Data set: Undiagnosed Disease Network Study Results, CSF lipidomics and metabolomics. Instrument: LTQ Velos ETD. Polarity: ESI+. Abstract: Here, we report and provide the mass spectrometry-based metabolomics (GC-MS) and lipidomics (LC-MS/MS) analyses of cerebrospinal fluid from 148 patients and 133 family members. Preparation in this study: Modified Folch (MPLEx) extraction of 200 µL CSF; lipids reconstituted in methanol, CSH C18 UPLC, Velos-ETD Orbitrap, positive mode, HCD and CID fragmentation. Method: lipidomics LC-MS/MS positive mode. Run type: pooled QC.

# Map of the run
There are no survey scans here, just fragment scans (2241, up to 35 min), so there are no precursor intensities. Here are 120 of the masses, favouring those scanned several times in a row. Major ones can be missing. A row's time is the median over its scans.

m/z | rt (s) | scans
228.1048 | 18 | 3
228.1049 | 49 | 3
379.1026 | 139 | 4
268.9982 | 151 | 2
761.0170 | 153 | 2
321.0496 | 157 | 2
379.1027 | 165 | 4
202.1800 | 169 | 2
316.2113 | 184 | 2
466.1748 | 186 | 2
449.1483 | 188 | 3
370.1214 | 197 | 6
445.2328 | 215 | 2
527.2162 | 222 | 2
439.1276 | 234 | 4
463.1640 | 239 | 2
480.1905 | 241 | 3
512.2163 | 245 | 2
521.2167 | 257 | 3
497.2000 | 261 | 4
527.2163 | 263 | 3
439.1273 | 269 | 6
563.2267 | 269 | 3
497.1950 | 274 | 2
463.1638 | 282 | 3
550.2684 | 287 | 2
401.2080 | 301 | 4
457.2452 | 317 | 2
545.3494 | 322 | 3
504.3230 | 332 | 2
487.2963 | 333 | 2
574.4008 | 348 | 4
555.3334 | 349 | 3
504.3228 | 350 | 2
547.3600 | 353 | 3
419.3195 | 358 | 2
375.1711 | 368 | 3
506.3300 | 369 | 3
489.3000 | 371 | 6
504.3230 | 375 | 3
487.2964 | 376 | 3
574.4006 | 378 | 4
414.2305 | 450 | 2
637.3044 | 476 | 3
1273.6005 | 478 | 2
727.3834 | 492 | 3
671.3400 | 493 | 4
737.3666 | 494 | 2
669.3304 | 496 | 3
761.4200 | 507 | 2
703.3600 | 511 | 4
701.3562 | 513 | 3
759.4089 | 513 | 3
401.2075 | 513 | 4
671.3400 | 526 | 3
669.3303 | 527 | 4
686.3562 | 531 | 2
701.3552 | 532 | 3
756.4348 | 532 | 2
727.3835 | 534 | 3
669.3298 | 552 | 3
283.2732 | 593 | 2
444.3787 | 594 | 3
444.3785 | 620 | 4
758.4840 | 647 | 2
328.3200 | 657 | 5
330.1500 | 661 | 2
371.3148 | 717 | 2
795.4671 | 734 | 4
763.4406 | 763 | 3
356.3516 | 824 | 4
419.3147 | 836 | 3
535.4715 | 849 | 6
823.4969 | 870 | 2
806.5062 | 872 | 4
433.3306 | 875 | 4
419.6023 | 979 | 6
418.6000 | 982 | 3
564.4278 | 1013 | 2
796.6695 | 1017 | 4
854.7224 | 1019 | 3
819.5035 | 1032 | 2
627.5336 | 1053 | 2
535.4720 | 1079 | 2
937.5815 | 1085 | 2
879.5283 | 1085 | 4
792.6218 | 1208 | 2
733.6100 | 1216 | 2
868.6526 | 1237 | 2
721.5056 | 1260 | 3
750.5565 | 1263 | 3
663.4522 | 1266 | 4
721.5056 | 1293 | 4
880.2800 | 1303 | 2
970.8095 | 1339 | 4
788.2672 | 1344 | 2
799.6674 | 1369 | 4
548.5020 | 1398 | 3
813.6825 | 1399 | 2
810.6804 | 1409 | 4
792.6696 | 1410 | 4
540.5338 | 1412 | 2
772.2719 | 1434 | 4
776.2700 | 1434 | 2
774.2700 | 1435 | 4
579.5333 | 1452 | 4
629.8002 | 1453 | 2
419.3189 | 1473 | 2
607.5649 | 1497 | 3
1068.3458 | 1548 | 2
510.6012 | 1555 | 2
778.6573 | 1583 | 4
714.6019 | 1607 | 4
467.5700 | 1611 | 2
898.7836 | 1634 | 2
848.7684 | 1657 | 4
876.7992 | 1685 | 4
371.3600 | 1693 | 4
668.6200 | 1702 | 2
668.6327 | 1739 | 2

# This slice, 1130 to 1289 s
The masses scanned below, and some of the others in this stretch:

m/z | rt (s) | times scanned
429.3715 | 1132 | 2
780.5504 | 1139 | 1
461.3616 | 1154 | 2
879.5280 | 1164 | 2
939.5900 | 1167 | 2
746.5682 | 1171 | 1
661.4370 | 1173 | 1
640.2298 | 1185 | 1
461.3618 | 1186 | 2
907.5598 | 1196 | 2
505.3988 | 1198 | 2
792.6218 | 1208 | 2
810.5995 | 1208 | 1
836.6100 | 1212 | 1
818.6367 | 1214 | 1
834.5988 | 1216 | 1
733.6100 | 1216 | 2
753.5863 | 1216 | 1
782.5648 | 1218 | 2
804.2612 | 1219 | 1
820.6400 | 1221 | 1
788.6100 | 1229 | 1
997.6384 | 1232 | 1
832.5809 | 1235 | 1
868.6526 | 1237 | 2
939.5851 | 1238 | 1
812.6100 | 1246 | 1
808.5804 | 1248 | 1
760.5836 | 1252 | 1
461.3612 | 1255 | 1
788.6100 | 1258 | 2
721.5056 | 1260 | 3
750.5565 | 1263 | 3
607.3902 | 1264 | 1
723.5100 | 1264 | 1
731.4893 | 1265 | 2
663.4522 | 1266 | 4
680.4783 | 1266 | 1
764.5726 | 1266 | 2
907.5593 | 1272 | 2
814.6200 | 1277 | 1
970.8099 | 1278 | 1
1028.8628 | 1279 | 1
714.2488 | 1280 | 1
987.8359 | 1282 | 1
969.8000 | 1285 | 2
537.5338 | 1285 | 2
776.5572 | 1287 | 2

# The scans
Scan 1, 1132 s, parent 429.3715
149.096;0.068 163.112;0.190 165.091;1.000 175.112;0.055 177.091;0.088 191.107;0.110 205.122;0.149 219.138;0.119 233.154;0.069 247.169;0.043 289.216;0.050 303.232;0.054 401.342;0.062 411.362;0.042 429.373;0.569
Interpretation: Ion formula C29H49O2+; adduct and structure open. Confidence 0.98. Likely class: Prenol lipids.
Annotated peaks: 429.373 C29H49O2+ (precursor) | 411.362 C29H47O+ loss of H2O | 401.342 C27H45O2+ loss of C2H4 | 303.232 C20H31O2+ | 289.216 C19H29O2+ | 247.169 C16H23O2+ | 233.154 C15H21O2+ | 219.138 C14H19O2+ | 205.122 C13H17O2+ | 191.107 C12H15O2+ | 177.091 C11H13O2+ | 175.112 C12H15O+ | 165.091 C10H13O2+ | 163.112 C11H15O+ | 149.096 C10H13O+

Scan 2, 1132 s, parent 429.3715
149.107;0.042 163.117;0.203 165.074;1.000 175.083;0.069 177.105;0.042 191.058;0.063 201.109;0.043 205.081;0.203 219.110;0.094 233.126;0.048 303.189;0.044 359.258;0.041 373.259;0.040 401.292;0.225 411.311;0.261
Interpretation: Ion formula C29H49O2+; adduct and structure open. This scan alone may not settle the call. Some main peaks are unassigned, so the spectrum may be mixed.

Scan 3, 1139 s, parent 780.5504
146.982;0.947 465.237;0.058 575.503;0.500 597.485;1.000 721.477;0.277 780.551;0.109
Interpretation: C42H80NNaO8P+; most likely C42H80NO8P as [M+Na]+. No structure assigned. Confidence 0.83. Likely class: Glycerophospholipids.
Annotated peaks: 780.551 C42H80NNaO8P+ (precursor) | 721.477 C39H71NaO8P+ loss of C3H9N | 575.503 C37H67O4+ | 465.237 C23H39NaO6P+ | 146.982 C2H5NaO4P+

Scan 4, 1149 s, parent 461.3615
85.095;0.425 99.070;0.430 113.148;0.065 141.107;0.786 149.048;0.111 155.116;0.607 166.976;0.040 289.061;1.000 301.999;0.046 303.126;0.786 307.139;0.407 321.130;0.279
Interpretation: Ion formula probably C29H49O4+. This scan alone may not settle the call. Some main peaks are unassigned, so the spectrum may be mixed.

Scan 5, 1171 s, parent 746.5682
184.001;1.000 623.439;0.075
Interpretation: Ion formula probably C41H81NO8P+. Confidence 0.81. Likely class: Glycerophospholipids.
Annotated peaks: 184.001 C3H7NO6P+

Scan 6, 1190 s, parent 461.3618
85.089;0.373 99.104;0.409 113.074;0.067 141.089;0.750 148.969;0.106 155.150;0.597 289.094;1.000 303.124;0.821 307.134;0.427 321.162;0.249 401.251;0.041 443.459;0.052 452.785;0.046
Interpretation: Ion formula C29H49O4+; adduct and structure open. This scan alone may not settle the call. Some main peaks are unassigned, so the spectrum may be mixed.

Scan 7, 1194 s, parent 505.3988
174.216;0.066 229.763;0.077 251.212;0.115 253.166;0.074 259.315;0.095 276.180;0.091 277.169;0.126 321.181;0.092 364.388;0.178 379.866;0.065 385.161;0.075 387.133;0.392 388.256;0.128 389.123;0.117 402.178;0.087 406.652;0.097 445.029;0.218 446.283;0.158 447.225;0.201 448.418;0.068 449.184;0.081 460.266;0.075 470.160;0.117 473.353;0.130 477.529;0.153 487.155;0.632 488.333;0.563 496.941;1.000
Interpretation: Ion formula probably C30H53N2O4+. This scan alone may not settle the call. Some main peaks are unassigned, so the spectrum may be mixed.

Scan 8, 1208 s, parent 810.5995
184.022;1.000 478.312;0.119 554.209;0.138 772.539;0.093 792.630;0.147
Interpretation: Ion formula probably C46H85NO8P+.

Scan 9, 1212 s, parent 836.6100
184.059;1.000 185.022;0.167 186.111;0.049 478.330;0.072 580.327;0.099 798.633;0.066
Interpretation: Ion formula probably C44H86NO13+. This scan alone may not settle the call. Confidence 0.71.

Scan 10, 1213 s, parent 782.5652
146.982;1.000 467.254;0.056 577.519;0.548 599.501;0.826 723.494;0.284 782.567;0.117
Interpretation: [M+Na]+ of PC 34:1, C42H82NO8P. Confidence 0.97.
Annotated peaks: 782.567 C42H82NNaO8P+ (precursor) | 723.494 C39H73NaO8P+ loss of C3H9N | 599.501 C37H68NaO4+ | 577.519 C37H69O4+ | 467.254 C23H41NaO6P+ | 146.982 C2H5NaO4P+

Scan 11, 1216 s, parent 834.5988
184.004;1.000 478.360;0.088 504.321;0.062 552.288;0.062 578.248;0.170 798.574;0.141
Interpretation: Ion formula probably C48H85NO8P+. This scan alone may not settle the call.

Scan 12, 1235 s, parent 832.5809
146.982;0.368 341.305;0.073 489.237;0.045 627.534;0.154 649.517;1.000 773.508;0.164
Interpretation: Tentatively the lipid PC 38:4 (C46H84NO8P, [M+Na]+). Confidence 0.50.
Annotated peaks: 773.508 C43H75NaO8P+ loss of C3H9N | 627.534 C41H71O4+ | 489.237 C25H39NaO6P+ | 341.305 C21H41O3+ | 146.982 C2H5NaO4P+

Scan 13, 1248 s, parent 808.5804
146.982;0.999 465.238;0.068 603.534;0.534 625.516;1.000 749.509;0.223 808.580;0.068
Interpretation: Ion formula C44H84NNaO8P+; adduct and structure open. Confidence 0.95. Likely class: Glycerophospholipids.
Annotated peaks: 808.580 C44H84NNaO8P+ (precursor) | 749.509 C41H75NaO8P+ loss of C3H9N | 603.534 C39H71O4+ | 465.238 C23H39NaO6P+ | 146.982 C2H5NaO4P+

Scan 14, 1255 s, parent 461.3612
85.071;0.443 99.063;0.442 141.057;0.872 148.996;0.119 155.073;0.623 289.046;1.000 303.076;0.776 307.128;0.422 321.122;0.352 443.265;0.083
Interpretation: Ion formula C29H49O4+; adduct and structure open. This scan alone may not settle the call. Some main peaks are unassigned, so the spectrum may be mixed.

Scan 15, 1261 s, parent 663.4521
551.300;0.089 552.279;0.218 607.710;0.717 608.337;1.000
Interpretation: Ion formula C42H64O4P+; adduct and structure open. This scan alone may not settle the call. Some main peaks are unassigned, so the spectrum may be mixed.

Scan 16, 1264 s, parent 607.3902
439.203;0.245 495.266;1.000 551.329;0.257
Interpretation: C38H56O4P+; most likely C38H55O4P as [M+H]+. No structure assigned. Confidence 0.88. Likely class: Organic phosphoric acids and derivatives.
Annotated peaks: 551.329 C34H48O4P+ loss of C4H8 | 495.266 C30H40O4P+ | 439.203 C26H32O4P+
Ranked candidates for C38H55O4P [M+H]+: CC(C)(C)c1ccc(OP(=O)(Oc2ccc(C(C)(C)C)cc2C(C)(C)C)Oc2ccc(C(C)(C)C)cc2C(C)(C)C)cc1 (in silico) 16% | (2-tert-butylphenyl) bis(2,4-ditert-butylphenyl) phosphate, CC(C)(C)c1ccc(OP(=O)(Oc2ccccc2C(C)(C)C)Oc2ccc(C(C)(C)C)cc2C(C)(C)C)c(C(C)(C)C)c1 4% | not listed 80%

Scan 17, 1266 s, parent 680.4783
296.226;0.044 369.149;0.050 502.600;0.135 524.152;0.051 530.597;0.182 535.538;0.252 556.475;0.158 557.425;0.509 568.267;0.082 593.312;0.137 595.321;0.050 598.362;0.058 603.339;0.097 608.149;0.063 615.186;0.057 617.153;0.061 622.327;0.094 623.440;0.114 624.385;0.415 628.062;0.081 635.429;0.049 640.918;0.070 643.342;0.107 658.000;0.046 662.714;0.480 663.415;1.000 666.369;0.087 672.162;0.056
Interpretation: Ion formula probably C42H67NO4P+. This ion alone may not settle the call.

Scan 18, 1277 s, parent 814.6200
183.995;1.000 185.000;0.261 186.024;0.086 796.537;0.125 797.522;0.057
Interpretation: Tentatively the lipid PC 38:3 (C46H86NO8P, [M+H]+). What was isolated is the M+2 isotope of that ion. Confidence 0.51.

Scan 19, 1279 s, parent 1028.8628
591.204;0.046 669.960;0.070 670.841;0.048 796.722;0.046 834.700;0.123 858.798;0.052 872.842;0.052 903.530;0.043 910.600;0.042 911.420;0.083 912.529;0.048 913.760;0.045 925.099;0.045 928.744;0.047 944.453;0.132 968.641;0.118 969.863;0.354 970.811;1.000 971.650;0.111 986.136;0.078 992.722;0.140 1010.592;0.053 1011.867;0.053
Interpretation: Ion formula probably C67H114NO6+. This scan alone may not settle the call.

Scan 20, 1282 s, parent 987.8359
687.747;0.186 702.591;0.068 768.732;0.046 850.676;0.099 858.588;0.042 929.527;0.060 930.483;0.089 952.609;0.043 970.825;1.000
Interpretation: Ion formula probably C65H111O6+.

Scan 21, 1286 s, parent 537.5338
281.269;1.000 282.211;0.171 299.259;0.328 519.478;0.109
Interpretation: Ion formula C34H69N2O2+; adduct and structure open. This scan alone may not settle the call.

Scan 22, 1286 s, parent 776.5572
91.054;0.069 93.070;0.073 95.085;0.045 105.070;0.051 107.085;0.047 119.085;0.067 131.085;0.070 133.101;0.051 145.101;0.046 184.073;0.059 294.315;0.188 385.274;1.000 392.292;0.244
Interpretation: Ion formula C45H79NO7P+; adduct and structure open. Confidence 1.00. Likely class: Glycerophospholipids.
Annotated peaks: 392.292 C20H43NO4P+ | 385.274 C25H37O3+ | 294.315 C20H40N+ | 184.073 C5H15NO4P+ | 145.101 C11H13+ | 133.101 C10H13+ | 131.085 C10H11+ | 119.085 C9H11+ | 107.085 C8H11+ | 105.070 C8H9+ | 95.085 C7H11+ | 93.070 C7H9+ | 91.054 C7H7+

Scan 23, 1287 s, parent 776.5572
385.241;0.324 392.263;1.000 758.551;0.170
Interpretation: Ion formula probably C45H79NO7P+. This scan alone may not settle the call.

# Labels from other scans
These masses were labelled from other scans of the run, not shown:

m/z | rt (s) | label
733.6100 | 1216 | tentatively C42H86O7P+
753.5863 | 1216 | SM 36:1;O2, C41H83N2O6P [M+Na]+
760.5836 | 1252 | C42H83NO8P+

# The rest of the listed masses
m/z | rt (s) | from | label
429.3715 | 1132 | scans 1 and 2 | C29H49O2+
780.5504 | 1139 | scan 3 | probably C42H80NO8P [M+Na]+
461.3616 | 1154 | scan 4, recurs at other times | tentatively C29H49O4+ (the spectrum may be mixed) (perhaps background, or a peak's tail)
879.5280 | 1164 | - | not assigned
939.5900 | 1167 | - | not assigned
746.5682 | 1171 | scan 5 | tentatively C41H81NO8P+
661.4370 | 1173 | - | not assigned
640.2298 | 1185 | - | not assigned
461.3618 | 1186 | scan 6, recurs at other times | probably C29H49O4+ (the spectrum may be mixed) (perhaps background, or a peak's tail)
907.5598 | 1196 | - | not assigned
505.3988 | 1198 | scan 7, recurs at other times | tentatively C30H53N2O4+ (the spectrum may be mixed) (perhaps background, or a peak's tail)
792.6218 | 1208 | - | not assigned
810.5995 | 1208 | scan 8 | tentatively C46H85NO8P+
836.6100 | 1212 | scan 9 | tentatively C44H86NO13+
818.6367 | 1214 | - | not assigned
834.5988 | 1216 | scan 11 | tentatively C48H85NO8P+
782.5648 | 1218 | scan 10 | PC 34:1, C42H82NO8P [M+Na]+
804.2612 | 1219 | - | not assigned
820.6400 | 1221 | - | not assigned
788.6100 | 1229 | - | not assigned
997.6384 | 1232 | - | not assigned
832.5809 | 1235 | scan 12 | tentatively PC 38:4, C46H84NO8P [M+Na]+
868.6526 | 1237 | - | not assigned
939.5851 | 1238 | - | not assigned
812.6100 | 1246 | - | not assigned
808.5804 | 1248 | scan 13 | C44H84NNaO8P+
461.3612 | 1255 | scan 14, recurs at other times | probably C29H49O4+ (the spectrum may be mixed) (perhaps background, or a peak's tail)
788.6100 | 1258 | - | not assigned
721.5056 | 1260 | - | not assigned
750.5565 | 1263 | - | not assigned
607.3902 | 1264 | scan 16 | probably C38H55O4P [M+H]+
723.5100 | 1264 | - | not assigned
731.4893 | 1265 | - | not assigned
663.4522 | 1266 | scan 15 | probably C42H64O4P+ (the spectrum may be mixed)
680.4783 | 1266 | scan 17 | tentatively C42H67NO4P+
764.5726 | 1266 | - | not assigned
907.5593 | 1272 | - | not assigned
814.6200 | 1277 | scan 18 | perhaps an isotope peak of C46H87NO8P+
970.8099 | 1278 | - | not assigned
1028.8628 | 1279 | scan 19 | tentatively C67H114NO6+
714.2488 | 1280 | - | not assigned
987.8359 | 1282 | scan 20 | tentatively C65H111O6+
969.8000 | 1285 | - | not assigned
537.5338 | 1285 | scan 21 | probably C34H69N2O2+
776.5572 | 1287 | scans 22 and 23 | C45H79NO7P+